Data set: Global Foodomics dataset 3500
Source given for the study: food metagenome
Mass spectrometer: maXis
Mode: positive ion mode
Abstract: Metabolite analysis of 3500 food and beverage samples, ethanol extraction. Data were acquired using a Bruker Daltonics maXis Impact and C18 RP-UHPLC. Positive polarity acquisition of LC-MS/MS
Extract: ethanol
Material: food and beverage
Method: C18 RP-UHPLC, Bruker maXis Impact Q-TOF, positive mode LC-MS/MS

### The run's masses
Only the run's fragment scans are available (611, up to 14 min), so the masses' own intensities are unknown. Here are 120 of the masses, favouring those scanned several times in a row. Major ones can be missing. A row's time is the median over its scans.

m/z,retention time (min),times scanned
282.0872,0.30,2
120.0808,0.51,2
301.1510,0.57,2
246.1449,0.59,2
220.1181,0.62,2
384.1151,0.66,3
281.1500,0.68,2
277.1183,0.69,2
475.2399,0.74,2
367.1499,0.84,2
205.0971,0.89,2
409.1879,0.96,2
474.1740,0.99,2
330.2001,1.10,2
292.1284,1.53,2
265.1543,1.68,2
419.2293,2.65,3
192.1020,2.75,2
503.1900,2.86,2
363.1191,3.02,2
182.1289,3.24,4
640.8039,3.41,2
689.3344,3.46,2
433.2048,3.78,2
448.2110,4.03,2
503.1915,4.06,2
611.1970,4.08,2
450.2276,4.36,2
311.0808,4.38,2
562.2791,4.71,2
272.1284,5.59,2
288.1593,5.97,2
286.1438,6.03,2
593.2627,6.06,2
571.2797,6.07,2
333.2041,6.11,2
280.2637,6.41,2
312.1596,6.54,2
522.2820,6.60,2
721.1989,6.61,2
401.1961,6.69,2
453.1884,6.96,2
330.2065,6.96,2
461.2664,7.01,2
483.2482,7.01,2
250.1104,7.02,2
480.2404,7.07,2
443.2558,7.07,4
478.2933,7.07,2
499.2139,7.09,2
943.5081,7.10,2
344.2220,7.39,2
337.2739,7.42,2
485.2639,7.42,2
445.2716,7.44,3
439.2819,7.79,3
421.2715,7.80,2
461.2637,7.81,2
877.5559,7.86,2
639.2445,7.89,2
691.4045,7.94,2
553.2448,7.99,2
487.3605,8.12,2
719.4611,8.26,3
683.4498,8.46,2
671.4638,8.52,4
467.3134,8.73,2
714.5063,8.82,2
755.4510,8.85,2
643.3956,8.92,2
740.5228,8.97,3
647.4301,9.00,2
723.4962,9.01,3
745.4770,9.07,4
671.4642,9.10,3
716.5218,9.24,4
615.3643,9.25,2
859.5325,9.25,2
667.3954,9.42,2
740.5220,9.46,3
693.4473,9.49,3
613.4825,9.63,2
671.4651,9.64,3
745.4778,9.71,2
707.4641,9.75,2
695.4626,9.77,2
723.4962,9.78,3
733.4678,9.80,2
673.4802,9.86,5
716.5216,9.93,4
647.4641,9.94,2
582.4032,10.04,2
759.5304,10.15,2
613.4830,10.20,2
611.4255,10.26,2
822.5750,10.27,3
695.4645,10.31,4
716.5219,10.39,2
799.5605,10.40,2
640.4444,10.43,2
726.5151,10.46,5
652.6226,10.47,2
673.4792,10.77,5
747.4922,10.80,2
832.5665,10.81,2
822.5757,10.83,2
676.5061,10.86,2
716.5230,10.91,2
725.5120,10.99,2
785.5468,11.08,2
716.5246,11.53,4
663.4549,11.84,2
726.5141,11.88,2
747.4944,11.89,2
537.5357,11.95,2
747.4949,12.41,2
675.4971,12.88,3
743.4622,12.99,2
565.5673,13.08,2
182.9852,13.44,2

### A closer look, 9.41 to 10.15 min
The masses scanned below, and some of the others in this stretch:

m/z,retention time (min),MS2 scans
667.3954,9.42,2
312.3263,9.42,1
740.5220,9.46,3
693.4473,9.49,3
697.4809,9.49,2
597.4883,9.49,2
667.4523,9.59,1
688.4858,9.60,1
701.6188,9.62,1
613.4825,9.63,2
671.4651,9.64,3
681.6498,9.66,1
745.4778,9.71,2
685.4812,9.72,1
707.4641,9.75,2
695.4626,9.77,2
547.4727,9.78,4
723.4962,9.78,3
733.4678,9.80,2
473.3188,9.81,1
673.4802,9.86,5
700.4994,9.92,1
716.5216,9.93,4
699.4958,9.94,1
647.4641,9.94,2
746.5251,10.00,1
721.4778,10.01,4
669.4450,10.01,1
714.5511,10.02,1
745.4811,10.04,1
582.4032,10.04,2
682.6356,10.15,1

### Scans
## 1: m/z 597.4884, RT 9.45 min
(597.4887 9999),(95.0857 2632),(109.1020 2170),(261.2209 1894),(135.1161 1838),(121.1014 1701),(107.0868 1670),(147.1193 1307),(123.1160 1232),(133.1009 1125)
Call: Tentative composition C39H65O4+. Estimated probability 0.68.
Peak formulas, by exact mass: 597.4887: precursor | 261.2209: C18H29O+ | 135.1161: C10H15+ | 133.1009: C10H13+ | 123.1160: C9H15+ | 121.1014: C9H13+ | 109.1020: C8H13+ | 95.0857: C7H11+

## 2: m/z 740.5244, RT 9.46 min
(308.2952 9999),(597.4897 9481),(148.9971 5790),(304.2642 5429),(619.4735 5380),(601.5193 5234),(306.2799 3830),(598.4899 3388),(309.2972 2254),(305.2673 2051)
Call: Tentative composition C41H75NO8P+. Estimated probability 0.82. Likely class: Glycerophospholipids. This scan alone may not settle the call.
Peak formulas, by exact mass: 619.4735: C37H66NO4P+• | 601.5193: C39H69O4+ | 597.4897: C39H65O4+ | 308.2952: C20H38NO+ | 306.2799: C20H36NO+ | 304.2642: C20H34NO+

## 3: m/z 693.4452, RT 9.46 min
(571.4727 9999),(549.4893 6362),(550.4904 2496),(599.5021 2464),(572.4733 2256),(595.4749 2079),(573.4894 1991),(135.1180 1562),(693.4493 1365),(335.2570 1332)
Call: Tentative composition C37H67NaO8P+. Another ion of the same compound would help confirm this.

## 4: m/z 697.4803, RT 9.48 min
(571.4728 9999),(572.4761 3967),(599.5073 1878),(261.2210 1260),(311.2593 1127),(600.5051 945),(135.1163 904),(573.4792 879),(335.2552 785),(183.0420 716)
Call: [M+H]+ of C39H69O8P; a weak lead is CCC=CCC=CCC=CCCCCCCCC(=O)OC(COC(=O)CCCCCCCC=CCCCCCC)COP(=O)(O)OCC or something close to it. Estimated probability 0.53. Likely class: Glycerophospholipids.
Peak formulas, by exact mass: 571.4728: C37H63O4+ | 311.2593: C19H35O3+ | 261.2210: C18H29O+ | 183.0420: C5H12O5P+ | 135.1163: C10H15+
Possible structures for C39H69O8P [M+H]+ (probability): 0.21 CCC=CCC=CCC=CCCCCCCCC(=O)OC(COC(=O)CCCCCCCC=CCCCCCC)COP(=O)(O)OCC | 0.05 CCC=CCC=CCC=CCCCCCCCC(=O)OCC(COP(=O)(O)OCC)OC(=O)CCCCCCCC=CCCCCCC (in silico) | 0.74 other

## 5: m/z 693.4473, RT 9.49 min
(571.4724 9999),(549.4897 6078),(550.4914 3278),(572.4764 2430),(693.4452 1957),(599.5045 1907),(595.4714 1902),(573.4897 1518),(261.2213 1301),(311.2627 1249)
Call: Tentative composition C37H67NaO8P+. Another ion of the same compound would help confirm this. Estimated probability 0.73.
Peak formulas, by exact mass: 693.4452: precursor | 595.4714: C37H64NaO4+ loss of H3PO4 | 571.4724: C35H64NaO4+ | 549.4897: C35H65O4+ | 261.2213: C18H29O+

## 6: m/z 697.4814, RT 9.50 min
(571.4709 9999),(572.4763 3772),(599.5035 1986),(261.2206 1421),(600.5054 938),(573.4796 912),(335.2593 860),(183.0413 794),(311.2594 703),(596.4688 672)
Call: [M+H]+ of C39H69O8P; a weak lead is CCC=CCC=CCC=CCCCCCCCC(=O)OC(COC(=O)CCCCCCCC=CCCCCCC)COP(=O)(O)OCC or something close to it. Estimated probability 0.53. Likely class: Glycerophospholipids.
Peak formulas, by exact mass: 599.5035: C39H67O4+ loss of H3PO4 | 571.4709: C37H63O4+ | 335.2593: C21H35O3+ | 311.2594: C19H35O3+ | 261.2206: C18H29O+ | 183.0413: C5H12O5P+
Possible structures for C39H69O8P [M+H]+ (probability): 0.21 CCC=CCC=CCC=CCCCCCCCC(=O)OC(COC(=O)CCCCCCCC=CCCCCCC)COP(=O)(O)OCC | 0.05 CCC=CCC=CCC=CCCCCCCCC(=O)OCC(COP(=O)(O)OCC)OC(=O)CCCCCCCC=CCCCCCC (in silico) | 0.74 other

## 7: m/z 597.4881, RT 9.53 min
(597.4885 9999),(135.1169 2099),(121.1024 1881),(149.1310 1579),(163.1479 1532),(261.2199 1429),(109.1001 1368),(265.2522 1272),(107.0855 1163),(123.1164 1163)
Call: Ion C39H65O4+, likely [M+H-H2O]+ of C39H66O5; structure open. Estimated probability 0.86. Likely class: Glycerolipids.
Peak formulas, by exact mass: 597.4885: precursor | 265.2522: C18H33O+ | 163.1479: C12H19+ | 135.1169: C10H15+ | 123.1164: C9H15+ | 107.0855: C8H11+

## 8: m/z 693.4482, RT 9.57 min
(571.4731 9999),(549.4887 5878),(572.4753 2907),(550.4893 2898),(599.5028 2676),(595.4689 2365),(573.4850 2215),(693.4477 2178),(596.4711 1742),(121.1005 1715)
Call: Tentative composition C37H67NaO8P+. Another ion of the same compound would help confirm this.

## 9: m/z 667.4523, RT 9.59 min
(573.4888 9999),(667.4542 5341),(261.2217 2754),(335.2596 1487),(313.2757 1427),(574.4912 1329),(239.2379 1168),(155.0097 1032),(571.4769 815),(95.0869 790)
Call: Tentative composition C39H64NaO7+. This scan alone may not settle the call.

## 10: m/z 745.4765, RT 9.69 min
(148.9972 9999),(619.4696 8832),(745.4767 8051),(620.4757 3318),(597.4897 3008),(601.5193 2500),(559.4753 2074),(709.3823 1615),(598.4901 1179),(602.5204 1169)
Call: Ion C41H71NaO8P+, likely [M+Na]+ of C41H71O8P; structure open. Estimated probability 0.92. Likely class: Glycerophospholipids.
Peak formulas, by exact mass: 745.4767: precursor | 597.4897: C39H65O4+ | 148.9972: C2H7NaO4P+

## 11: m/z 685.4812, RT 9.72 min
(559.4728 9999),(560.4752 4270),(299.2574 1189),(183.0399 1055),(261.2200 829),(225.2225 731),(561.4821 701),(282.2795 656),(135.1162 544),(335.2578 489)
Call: [M+H]+ of C38H69O8P; a weak lead is CCC=CCC=CCC=CCCCCCCCC(=O)OC(COC(=O)CCCCCCCCCCCCCC)COP(=O)(O)OCC or something close to it. Estimated probability 0.50. Likely class: Glycerophospholipids.
Peak formulas, by exact mass: 559.4728: C36H63O4+ | 335.2578: C21H35O3+ | 299.2574: C18H35O3+ | 225.2225: C15H29O+ | 135.1162: C10H15+

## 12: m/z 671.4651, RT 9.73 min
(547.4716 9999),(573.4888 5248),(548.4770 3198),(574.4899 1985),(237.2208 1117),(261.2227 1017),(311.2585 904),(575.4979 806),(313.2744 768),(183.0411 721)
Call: Ion C37H68O8P+, likely [M+H]+ of C37H67O8P; structure open. Estimated probability 0.96. Likely class: Glycerophospholipids.
Peak formulas, by exact mass: 573.4888: C37H65O4+ loss of H3PO4 | 547.4716: C35H63O4+ | 313.2744: C19H37O3+ | 311.2585: C19H35O3+ | 237.2208: C16H29O+ | 183.0411: C5H12O5P+

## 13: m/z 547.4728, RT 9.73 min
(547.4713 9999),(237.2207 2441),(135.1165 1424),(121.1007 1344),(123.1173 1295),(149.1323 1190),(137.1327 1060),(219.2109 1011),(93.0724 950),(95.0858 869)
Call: Tentative composition C35H63O4+. Estimated probability 0.84. Likely class: Glycerolipids.
Peak formulas, by exact mass: 547.4713: precursor | 237.2207: C16H29O+ | 219.2109: C16H27+ | 149.1323: C11H17+ | 137.1327: C10H17+ | 135.1165: C10H15+ | 123.1173: C9H15+ | 121.1007: C9H13+ | 95.0858: C7H11+

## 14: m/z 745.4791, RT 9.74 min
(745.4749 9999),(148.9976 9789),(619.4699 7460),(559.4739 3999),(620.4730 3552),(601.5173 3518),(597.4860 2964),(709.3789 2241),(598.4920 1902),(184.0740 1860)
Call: Ion C41H71NaO8P+, likely [M+Na]+ of C41H71O8P; structure open. Estimated probability 0.90. Likely class: Glycerophospholipids.
Peak formulas, by exact mass: 745.4749: precursor | 598.4920: C37H67NaO4+• | 559.4739: C36H63O4+ | 148.9976: C2H7NaO4P+

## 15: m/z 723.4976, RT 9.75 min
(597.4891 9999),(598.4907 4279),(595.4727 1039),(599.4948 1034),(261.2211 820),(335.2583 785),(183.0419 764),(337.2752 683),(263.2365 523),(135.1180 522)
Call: Elutes with scan 10, and together they fit one molecule, C41H71O8P, as [M+Na]+ there and [M+H]+ here. The ion is then C41H72O8P+.
Peak formulas, by exact mass: 597.4891: C39H65O4+ | 595.4727: C39H63O4+ | 337.2752: C21H37O3+ | 335.2583: C21H35O3+ | 263.2365: C18H31O+ | 261.2211: C18H29O+ | 183.0419: C5H12O5P+
Possible structures for C41H71O8P [M+H]+ (probability): 0.47 CCC=CCC=CCC=CCCCCCCCC(=O)OC(COC(=O)CCCCCCCC=CCC=CCCCCC)COP(=O)(O)OCC | 0.53 other

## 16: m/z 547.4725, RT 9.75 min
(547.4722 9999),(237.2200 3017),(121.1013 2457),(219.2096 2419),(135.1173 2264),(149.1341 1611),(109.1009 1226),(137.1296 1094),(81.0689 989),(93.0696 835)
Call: Small ions: 135.1173 C10H15+, 121.1013 C9H13+, 109.1009 C8H13+, 93.0696 C7H9+. No confident formula. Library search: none.

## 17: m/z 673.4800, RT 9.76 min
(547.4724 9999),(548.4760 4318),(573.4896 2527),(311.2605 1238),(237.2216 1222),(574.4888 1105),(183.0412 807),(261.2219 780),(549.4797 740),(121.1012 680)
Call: [M+H]+ of C37H69O8P: CCCCCCC=CCCCCCCCC(=O)OCC(COP(=O)(O)OCC)OC(=O)CCCCCCCC=CCCCCCC, or an isomer much like it. Estimated probability 0.93. Likely class: Glycerophospholipids.
Peak formulas, by exact mass: 573.4896: C37H65O4+ | 547.4724: C35H63O4+ | 261.2219: C18H29O+ | 237.2216: C16H29O+ | 183.0412: C5H12O5P+ | 121.1012: C9H13+
Possible structures for C37H69O8P [M+H]+ (probability): 0.27 CCCCCCC=CCCCCCCCC(=O)OCC(COP(=O)(O)OCC)OC(=O)CCCCCCCC=CCCCCCC | 0.06 CCCCCC=CCCCCCCCC(=O)OCC(COP(=O)(O)OCC)OC(=O)CCCCCCCC=CCCCCCCC | 0.05 CCCCCC=CCC=CCCCCCCCC(=O)OC(COC(=O)CCCCCCCCCCCCC)COP(=O)(O)OCC | 0.04 CCCC=CCCCCCCCC(=O)OCC(COP(=O)(O)OCC)OC(=O)CCCCCCCC=CCCCCCCCCC | 0.58 other

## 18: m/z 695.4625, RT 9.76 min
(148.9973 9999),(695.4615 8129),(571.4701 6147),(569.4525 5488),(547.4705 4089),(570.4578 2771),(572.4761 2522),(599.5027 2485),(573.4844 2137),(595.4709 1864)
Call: [M+Na]+ of C37H69O8P: CCCCCCC=CCCCCCCCC(=O)OCC(COP(=O)(O)OCC)OC(=O)CCCCCCCC=CCCCCCC, or an isomer much like it. Estimated probability 0.92. Likely class: Glycerophospholipids.
Peak formulas, by exact mass: 695.4615: precursor | 599.5027: C37H68NaO4+ loss of HO4P | 573.4844: C35H66NaO4+ | 571.4701: C35H64NaO4+ | 148.9973: C2H7NaO4P+
Possible structures for C37H69O8P [M+Na]+ (probability): 0.22 CCCCCCC=CCCCCCCCC(=O)OCC(COP(=O)(O)OCC)OC(=O)CCCCCCCC=CCCCCCC | 0.08 CCCCC=CCCCCCCCC(=O)OCC(COP(=O)(O)OCC)OC(=O)CCCCCCCC=CCCCCCCCC | 0.07 CCCCCC=CCCCCCCCC(=O)OCC(COP(=O)(O)OCC)OC(=O)CCCCCCCC=CCCCCCCC | 0.05 CCCCCCC=CCC=CCCCCCCCC(=O)OC(COC(=O)CCCCCCCCCCCC)COP(=O)(O)OCC | 0.58 other

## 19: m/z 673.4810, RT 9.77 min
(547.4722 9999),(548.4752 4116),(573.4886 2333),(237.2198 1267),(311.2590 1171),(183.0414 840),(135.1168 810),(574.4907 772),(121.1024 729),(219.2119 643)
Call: [M+H]+ of C37H69O8P: CCCCCCC=CCCCCCCCC(=O)OCC(COP(=O)(O)OCC)OC(=O)CCCCCCCC=CCCCCCC, or an isomer much like it. Estimated probability 0.93. Likely class: Glycerophospholipids.
Peak formulas, by exact mass: 573.4886: C37H65O4+ | 547.4722: C35H63O4+ | 311.2590: C19H35O3+ | 183.0414: C5H12O5P+ | 135.1168: C10H15+
Possible structures for C37H69O8P [M+H]+ (probability): 0.27 CCCCCCC=CCCCCCCCC(=O)OCC(COP(=O)(O)OCC)OC(=O)CCCCCCCC=CCCCCCC | 0.06 CCCCCC=CCCCCCCCC(=O)OCC(COP(=O)(O)OCC)OC(=O)CCCCCCCC=CCCCCCCC | 0.05 CCCCCC=CCC=CCCCCCCCC(=O)OC(COC(=O)CCCCCCCCCCCCC)COP(=O)(O)OCC | 0.04 CCCC=CCCCCCCCC(=O)OCC(COP(=O)(O)OCC)OC(=O)CCCCCCCC=CCCCCCCCCC | 0.58 other

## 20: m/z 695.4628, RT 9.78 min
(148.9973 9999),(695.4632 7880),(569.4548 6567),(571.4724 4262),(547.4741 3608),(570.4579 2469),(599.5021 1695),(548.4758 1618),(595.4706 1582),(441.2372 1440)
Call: [M+Na]+ of C37H69O8P: CCCCCCC=CCCCCCCCC(=O)OCC(COP(=O)(O)OCC)OC(=O)CCCCCCCC=CCCCCCC, or an isomer much like it. Estimated probability 0.93. Likely class: Glycerophospholipids.
Peak formulas, by exact mass: 695.4632: precursor | 599.5021: C37H68NaO4+ loss of HO4P | 571.4724: C35H64NaO4+ | 547.4741: C35H63O4+ | 441.2372: C21H39NaO6P+ | 148.9973: C2H7NaO4P+
Possible structures for C37H69O8P [M+Na]+ (probability): 0.22 CCCCCCC=CCCCCCCCC(=O)OCC(COP(=O)(O)OCC)OC(=O)CCCCCCCC=CCCCCCC | 0.08 CCCCC=CCCCCCCCC(=O)OCC(COP(=O)(O)OCC)OC(=O)CCCCCCCC=CCCCCCCCC | 0.07 CCCCCC=CCCCCCCCC(=O)OCC(COP(=O)(O)OCC)OC(=O)CCCCCCCC=CCCCCCCC | 0.05 CCCCCCC=CCC=CCCCCCCCC(=O)OC(COC(=O)CCCCCCCCCCCC)COP(=O)(O)OCC | 0.58 other

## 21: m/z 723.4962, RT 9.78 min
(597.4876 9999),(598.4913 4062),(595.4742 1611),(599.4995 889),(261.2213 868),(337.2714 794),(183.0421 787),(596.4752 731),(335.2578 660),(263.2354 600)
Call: Elutes with scan 10, and together they fit one molecule, C41H71O8P, as [M+Na]+ there and [M+H]+ here. That would make the ion C41H72O8P+.
Peak formulas, by exact mass: 595.4742: C39H63O4+ | 335.2578: C21H35O3+ | 261.2213: C18H29O+ | 183.0421: C5H12O5P+
Possible structures for C41H71O8P [M+H]+ (probability): 0.47 CCC=CCC=CCC=CCCCCCCCC(=O)OC(COC(=O)CCCCCCCC=CCC=CCCCCC)COP(=O)(O)OCC | 0.53 other

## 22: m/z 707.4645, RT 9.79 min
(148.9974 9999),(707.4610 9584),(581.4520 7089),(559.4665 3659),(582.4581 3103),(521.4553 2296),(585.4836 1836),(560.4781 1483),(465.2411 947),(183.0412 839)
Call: Comes out with scan 11, and the two masses fit one molecule, C38H69O8P, as [M+H]+ there and [M+Na]+ here. The ion is then C38H69NaO8P+.
Peak formulas, by exact mass: 707.4610: precursor | 585.4836: C36H66NaO4+ | 148.9974: C2H7NaO4P+
Possible structures for C38H69O8P [M+Na]+ (probability): 0.48 CCC=CCC=CCC=CCCCCCCCC(=O)OC(COC(=O)CCCCCCCCCCCCCC)COP(=O)(O)OCC | 0.03 CCC=CCC=CCC=CCCCCCCCC(=O)OCC(COP(=O)(O)OCC)OC(=O)CCCCCCCCCCCCCC (in silico) | 0.49 other

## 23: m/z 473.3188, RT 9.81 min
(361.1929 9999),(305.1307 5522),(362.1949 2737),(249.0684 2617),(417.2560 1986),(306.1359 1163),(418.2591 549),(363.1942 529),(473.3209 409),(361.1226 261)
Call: Ion C29H46O3P+, likely [M+H]+ of C29H45O3P; structure open. Estimated probability 0.94. Likely class: Benzene and substituted derivatives.
Peak formulas, by exact mass: 473.3209: precursor | 417.2560: C25H38O3P+ loss of C4H8 | 361.1929: C21H30O3P+ | 305.1307: C17H22O3P+ | 249.0684: C13H14O3P+
Possible structures for C29H45O3P [M+H]+ (probability): 0.25 CC(C)(C)c1ccc(OP(C)(=O)Oc2ccc(C(C)(C)C)cc2C(C)(C)C)c(C(C)(C)C)c1 | 0.14 bis(2,4-ditert-butylphenyl) methyl phosphite, COP(Oc1ccc(C(C)(C)C)cc1C(C)(C)C)Oc1ccc(C(C)(C)C)cc1C(C)(C)C | 0.11 Cc1cc(C(C)(C)C)c(OP(O)Oc2ccc(C(C)(C)C)cc2C(C)(C)C)c(C(C)(C)C)c1 | 0.50 other

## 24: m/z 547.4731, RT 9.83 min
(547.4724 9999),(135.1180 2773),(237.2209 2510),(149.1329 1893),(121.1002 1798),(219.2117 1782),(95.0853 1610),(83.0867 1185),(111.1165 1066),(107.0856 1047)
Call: Tentative composition C35H63O4+. Estimated probability 0.84. Likely class: Glycerolipids.
Peak formulas, by exact mass: 547.4724: precursor | 237.2209: C16H29O+ | 219.2117: C16H27+ | 149.1329: C11H17+ | 111.1165: C8H15+ | 107.0856: C8H11+ | 95.0853: C7H11+

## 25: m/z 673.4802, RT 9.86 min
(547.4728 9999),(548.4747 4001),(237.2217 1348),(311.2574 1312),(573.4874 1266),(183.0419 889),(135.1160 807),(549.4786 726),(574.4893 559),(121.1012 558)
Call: [M+H]+ of C37H69O8P: CCCCCCC=CCCCCCCCC(=O)OCC(COP(=O)(O)OCC)OC(=O)CCCCCCCC=CCCCCCC, or an isomer much like it. Estimated probability 0.93. Likely class: Glycerophospholipids.
Peak formulas, by exact mass: 573.4874: C37H65O4+ | 547.4728: C35H63O4+ | 311.2574: C19H35O3+ | 237.2217: C16H29O+ | 183.0419: C5H12O5P+ | 135.1160: C10H15+ | 121.1012: C9H13+
Possible structures for C37H69O8P [M+H]+ (probability): 0.27 CCCCCCC=CCCCCCCCC(=O)OCC(COP(=O)(O)OCC)OC(=O)CCCCCCCC=CCCCCCC | 0.06 CCCCCC=CCCCCCCCC(=O)OCC(COP(=O)(O)OCC)OC(=O)CCCCCCCC=CCCCCCCC | 0.05 CCCCCC=CCC=CCCCCCCCC(=O)OC(COC(=O)CCCCCCCCCCCCC)COP(=O)(O)OCC | 0.04 CCCC=CCCCCCCCC(=O)OCC(COP(=O)(O)OCC)OC(=O)CCCCCCCC=CCCCCCCCCC | 0.58 other

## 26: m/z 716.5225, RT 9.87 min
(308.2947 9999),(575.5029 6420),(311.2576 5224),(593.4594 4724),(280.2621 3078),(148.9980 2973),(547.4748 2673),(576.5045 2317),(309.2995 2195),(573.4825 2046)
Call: The ion is C39H75NO8P+. Estimated probability 0.99. Likely class: Glycerophospholipids.
Peak formulas, by exact mass: 593.4594: C35H64NO4P+• | 575.5029: C37H67O4+ | 311.2576: C19H35O3+ | 308.2947: C20H38NO+

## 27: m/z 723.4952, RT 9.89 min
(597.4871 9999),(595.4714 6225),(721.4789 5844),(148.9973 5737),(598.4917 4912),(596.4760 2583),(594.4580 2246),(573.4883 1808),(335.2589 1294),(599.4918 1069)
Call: Comes out with scan 10, and together they fit one molecule, C41H71O8P, as [M+Na]+ there and [M+H]+ here. Going by this scan only: [M+Na]+ of C39H73O8P; a weak lead is CCCCCC=CCC=CCCCCCCCC(=O)OCC(COP(=O)(O)OCC)OC(=O)CCCCCCCCCCCCCCC or something close to it. Estimated probability 0.52. Likely class: Glycerophospholipids. Another ion of the same compound would help confirm this.
Peak formulas, by exact mass: 573.4883: C37H65O4+ | 335.2589: C21H35O3+ | 148.9973: C2H7NaO4P+

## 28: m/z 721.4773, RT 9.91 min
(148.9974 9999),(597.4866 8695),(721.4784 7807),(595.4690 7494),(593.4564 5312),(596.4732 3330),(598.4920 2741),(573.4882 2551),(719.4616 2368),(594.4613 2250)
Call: Ion C39H71NaO8P+, likely [M+Na]+ of C39H71O8P; structure open. Estimated probability 0.74.
Peak formulas, by exact mass: 721.4784: precursor | 597.4866: C37H66NaO4+ | 573.4882: C37H65O4+ | 148.9974: C2H7NaO4P+

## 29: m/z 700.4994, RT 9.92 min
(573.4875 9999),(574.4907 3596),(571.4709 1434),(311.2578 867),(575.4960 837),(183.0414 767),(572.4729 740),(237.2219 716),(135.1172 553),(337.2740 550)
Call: [M+H]+ of C39H71O8P; a weak lead is CCCCCC=CCCCCCCCC(=O)OCC(COP(=O)(O)OCC)OC(=O)CCCCCCCC=CCC=CCCCCCC or something close to it. Estimated probability 0.52. Likely class: Glycerophospholipids. What was isolated is the M+1 isotope of that ion.

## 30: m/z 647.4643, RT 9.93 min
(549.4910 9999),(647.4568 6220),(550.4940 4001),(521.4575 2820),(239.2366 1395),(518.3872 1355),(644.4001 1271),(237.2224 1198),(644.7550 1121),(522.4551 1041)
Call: No confident formula. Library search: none.

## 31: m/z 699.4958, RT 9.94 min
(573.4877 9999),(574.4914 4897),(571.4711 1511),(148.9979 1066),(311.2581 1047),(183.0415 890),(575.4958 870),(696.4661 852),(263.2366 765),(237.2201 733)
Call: Ion C39H72O8P+, likely [M+H]+ of C39H71O8P; structure open. Estimated probability 0.95. Likely class: Glycerophospholipids.
Peak formulas, by exact mass: 573.4877: C37H65O4+ | 571.4711: C37H63O4+ | 311.2581: C19H35O3+ | 263.2366: C18H31O+ | 183.0415: C5H12O5P+

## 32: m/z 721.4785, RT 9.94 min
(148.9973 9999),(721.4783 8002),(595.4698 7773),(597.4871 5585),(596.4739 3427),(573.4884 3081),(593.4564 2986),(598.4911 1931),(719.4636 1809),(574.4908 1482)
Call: Ion C39H71NaO8P+, likely [M+Na]+ of C39H71O8P; structure open. Estimated probability 0.93. Likely class: Glycerophospholipids.
Peak formulas, by exact mass: 721.4783: precursor | 597.4871: C37H66NaO4+ | 573.4884: C37H65O4+ | 148.9973: C2H7NaO4P+

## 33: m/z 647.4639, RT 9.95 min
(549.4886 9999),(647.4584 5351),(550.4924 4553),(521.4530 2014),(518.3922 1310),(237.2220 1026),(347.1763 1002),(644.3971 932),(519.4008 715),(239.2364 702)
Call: Precursor loses H3PO4 to 549.4886. No confident formula. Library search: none.

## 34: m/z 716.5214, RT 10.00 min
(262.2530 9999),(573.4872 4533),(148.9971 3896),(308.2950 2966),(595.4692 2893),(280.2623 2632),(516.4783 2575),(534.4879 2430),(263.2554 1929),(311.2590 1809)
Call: Tentatively the lipid PE 34:2 (C39H74NO8P, [M+H]+). This scan alone may not settle the call. Estimated probability 0.63.
Peak formulas, by exact mass: 595.4692: C32H68O7P+ | 573.4872: C37H65O4+ | 534.4879: C34H64NO3+ | 516.4783: C34H62NO2+ | 311.2590: C19H35O3+ | 308.2950: C20H38NO+ | 262.2530: C18H32N+

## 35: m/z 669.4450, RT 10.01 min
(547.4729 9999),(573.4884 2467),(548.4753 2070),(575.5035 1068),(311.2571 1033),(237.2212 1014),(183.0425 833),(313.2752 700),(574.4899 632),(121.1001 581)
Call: Tentative composition C35H67NaO8P+. Another ion of the same compound would help confirm this.

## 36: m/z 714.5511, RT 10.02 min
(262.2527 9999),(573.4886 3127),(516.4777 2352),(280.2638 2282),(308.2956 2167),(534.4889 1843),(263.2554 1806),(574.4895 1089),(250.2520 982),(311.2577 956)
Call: Tentatively the lipid HexCer 34:2;O3 (C40H75NO9, [M+H]+). Estimated probability 0.50.
Peak formulas, by exact mass: 573.4886: C37H65O4+ | 534.4889: C34H64NO3+ | 516.4777: C34H62NO2+ | 311.2577: C19H35O3+ | 308.2956: C20H38NO+ | 280.2638: C18H34NO+ | 262.2527: C18H32N+

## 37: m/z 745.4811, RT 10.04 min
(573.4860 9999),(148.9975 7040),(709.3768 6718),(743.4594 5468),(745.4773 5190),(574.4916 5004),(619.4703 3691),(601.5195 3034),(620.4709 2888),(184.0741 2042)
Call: Ion C41H71NaO8P+, likely [M+Na]+ of C41H71O8P; structure open. Estimated probability 0.70.
Peak formulas, by exact mass: 745.4773: precursor | 148.9975: C2H7NaO4P+

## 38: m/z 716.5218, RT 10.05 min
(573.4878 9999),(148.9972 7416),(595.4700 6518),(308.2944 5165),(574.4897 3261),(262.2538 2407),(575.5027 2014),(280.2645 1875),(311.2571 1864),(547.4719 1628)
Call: Ion C39H75NO8P+, likely [M+H]+ of C39H74NO8P; structure open. Estimated probability 0.91. Likely class: Glycerophospholipids. This scan alone may not settle the call.
Peak formulas, by exact mass: 595.4700: C32H68O7P+ | 575.5027: C37H67O4+ | 573.4878: C37H65O4+ | 547.4719: C35H63O4+ | 311.2571: C19H35O3+ | 308.2944: C20H38NO+ | 280.2645: C18H34NO+ | 262.2538: C18H32N+

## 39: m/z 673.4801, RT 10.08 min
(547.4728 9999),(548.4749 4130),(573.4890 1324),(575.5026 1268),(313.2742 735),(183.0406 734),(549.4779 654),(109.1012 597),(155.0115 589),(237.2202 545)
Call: [M+H]+ of C37H69O8P: CCCCCCC=CCCCCCCCC(=O)OCC(COP(=O)(O)OCC)OC(=O)CCCCCCCC=CCCCCCC, or an isomer much like it. Estimated probability 0.93. Likely class: Glycerophospholipids.
Peak formulas, by exact mass: 575.5026: C37H67O4+ loss of H3PO4 | 573.4890: C37H65O4+ | 547.4728: C35H63O4+ | 313.2742: C19H37O3+ | 109.1012: C8H13+
Possible structures for C37H69O8P [M+H]+ (probability): 0.27 CCCCCCC=CCCCCCCCC(=O)OCC(COP(=O)(O)OCC)OC(=O)CCCCCCCC=CCCCCCC | 0.06 CCCCCC=CCCCCCCCC(=O)OCC(COP(=O)(O)OCC)OC(=O)CCCCCCCC=CCCCCCCC | 0.05 CCCCCC=CCC=CCCCCCCCC(=O)OC(COC(=O)CCCCCCCCCCCCC)COP(=O)(O)OCC | 0.04 CCCC=CCCCCCCCC(=O)OCC(COP(=O)(O)OCC)OC(=O)CCCCCCCC=CCCCCCCCCC | 0.58 other

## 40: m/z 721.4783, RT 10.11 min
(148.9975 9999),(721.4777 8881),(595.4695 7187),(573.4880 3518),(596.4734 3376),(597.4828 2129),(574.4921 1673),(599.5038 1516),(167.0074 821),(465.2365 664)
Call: Ion C39H71NaO8P+, likely [M+Na]+ of C39H71O8P; structure open. Estimated probability 0.97. Likely class: Glycerophospholipids.
Peak formulas, by exact mass: 721.4777: precursor | 599.5038: C37H68NaO4+ | 465.2365: C23H39NaO6P+ | 167.0074: C2H9NaO5P+ | 148.9975: C2H7NaO4P+

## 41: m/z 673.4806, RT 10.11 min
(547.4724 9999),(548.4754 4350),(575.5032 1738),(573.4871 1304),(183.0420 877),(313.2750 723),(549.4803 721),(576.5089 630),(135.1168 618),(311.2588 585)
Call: [M+H]+ of C37H69O8P: CCCCCCC=CCCCCCCCC(=O)OCC(COP(=O)(O)OCC)OC(=O)CCCCCCCC=CCCCCCC, or an isomer much like it. Estimated probability 0.93. Likely class: Glycerophospholipids.
Peak formulas, by exact mass: 575.5032: C37H67O4+ loss of H3PO4 | 573.4871: C37H65O4+ | 547.4724: C35H63O4+ | 313.2750: C19H37O3+ | 311.2588: C19H35O3+ | 183.0420: C5H12O5P+ | 135.1168: C10H15+
Possible structures for C37H69O8P [M+H]+ (probability): 0.27 CCCCCCC=CCCCCCCCC(=O)OCC(COP(=O)(O)OCC)OC(=O)CCCCCCCC=CCCCCCC | 0.06 CCCCCC=CCCCCCCCC(=O)OCC(COP(=O)(O)OCC)OC(=O)CCCCCCCC=CCCCCCCC | 0.05 CCCCCC=CCC=CCCCCCCCC(=O)OC(COC(=O)CCCCCCCCCCCCC)COP(=O)(O)OCC | 0.04 CCCC=CCCCCCCCC(=O)OCC(COP(=O)(O)OCC)OC(=O)CCCCCCCC=CCCCCCCCCC | 0.58 other

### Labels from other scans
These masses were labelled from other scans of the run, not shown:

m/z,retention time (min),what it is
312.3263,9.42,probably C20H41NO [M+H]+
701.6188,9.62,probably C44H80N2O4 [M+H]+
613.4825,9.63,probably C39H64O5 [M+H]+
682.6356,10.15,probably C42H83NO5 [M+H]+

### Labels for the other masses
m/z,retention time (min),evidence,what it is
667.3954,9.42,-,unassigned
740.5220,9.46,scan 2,tentatively C41H75NO8P+
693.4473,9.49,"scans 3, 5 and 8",tentatively C37H67NaO8P+
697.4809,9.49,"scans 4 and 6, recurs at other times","tentatively CCC=CCC=CCC=CCCCCCCCC(=O)OC(COC(=O)CCCCCCCC=CCCCCCC)COP(=O)(O)OCC or an isomer, C39H69O8P [M+H]+ (perhaps background, or a peak's tail)"
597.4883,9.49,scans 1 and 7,probably C39H66O5 [M+H-H2O]+
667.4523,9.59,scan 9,tentatively C39H64NaO7+
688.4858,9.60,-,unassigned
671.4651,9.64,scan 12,probably C37H67O8P [M+H]+
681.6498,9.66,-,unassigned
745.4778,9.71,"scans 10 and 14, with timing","probably C41H71O8P [M+Na]+, though it may just be [M+2Na-H]+ of the molecule that gives 723.4962 (C39H73O8P)"
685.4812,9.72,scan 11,"tentatively CCC=CCC=CCC=CCCCCCCCC(=O)OC(COC(=O)CCCCCCCCCCCCCC)COP(=O)(O)OCC or an isomer, C38H69O8P [M+H]+"
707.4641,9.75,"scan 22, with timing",probably [M+Na]+ of the molecule that gives 685.4812 (C38H69O8P)
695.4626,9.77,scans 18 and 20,"CCCCCCC=CCCCCCCCC(=O)OCC(COP(=O)(O)OCC)OC(=O)CCCCCCCC=CCCCCCC or an isomer, C37H69O8P [M+Na]+"
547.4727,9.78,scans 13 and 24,tentatively C35H63O4+
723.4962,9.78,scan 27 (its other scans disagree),"tentatively CCCCCC=CCC=CCCCCCCCC(=O)OCC(COP(=O)(O)OCC)OC(=O)CCCCCCCCCCCCCCC or an isomer, C39H73O8P [M+Na]+"
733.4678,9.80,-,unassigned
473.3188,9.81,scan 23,probably C29H45O3P [M+H]+
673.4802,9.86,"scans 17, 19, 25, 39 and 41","CCCCCCC=CCCCCCCCC(=O)OCC(COP(=O)(O)OCC)OC(=O)CCCCCCCC=CCCCCCC or an isomer, C37H69O8P [M+H]+"
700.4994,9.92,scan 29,perhaps an isotope peak of C39H72O8P+
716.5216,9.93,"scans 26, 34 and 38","tentatively PE 34:2, C39H74NO8P [M+H]+"
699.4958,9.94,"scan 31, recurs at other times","probably C39H71O8P [M+H]+ (perhaps background, or a peak's tail)"
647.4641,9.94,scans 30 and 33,unassigned
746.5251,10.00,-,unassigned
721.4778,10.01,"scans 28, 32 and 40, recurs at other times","probably C39H71O8P [M+Na]+ (perhaps background, or a peak's tail)"
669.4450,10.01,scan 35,tentatively C35H67NaO8P+
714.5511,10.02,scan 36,"tentatively HexCer 34:2;O3, C40H75NO9 [M+H]+"
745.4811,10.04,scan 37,probably C41H71O8P [M+Na]+
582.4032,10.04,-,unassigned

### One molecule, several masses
- At 9.72 min, 2 masses probably come from one molecule, tentatively CCC=CCC=CCC=CCCCCCCCC(=O)OC(COC(=O)CCCCCCCCCCCCCC)COP(=O)(O)OCC or an isomer (C38H69O8P): 685.4812 [M+H]+ and 707.4641 [M+Na]+.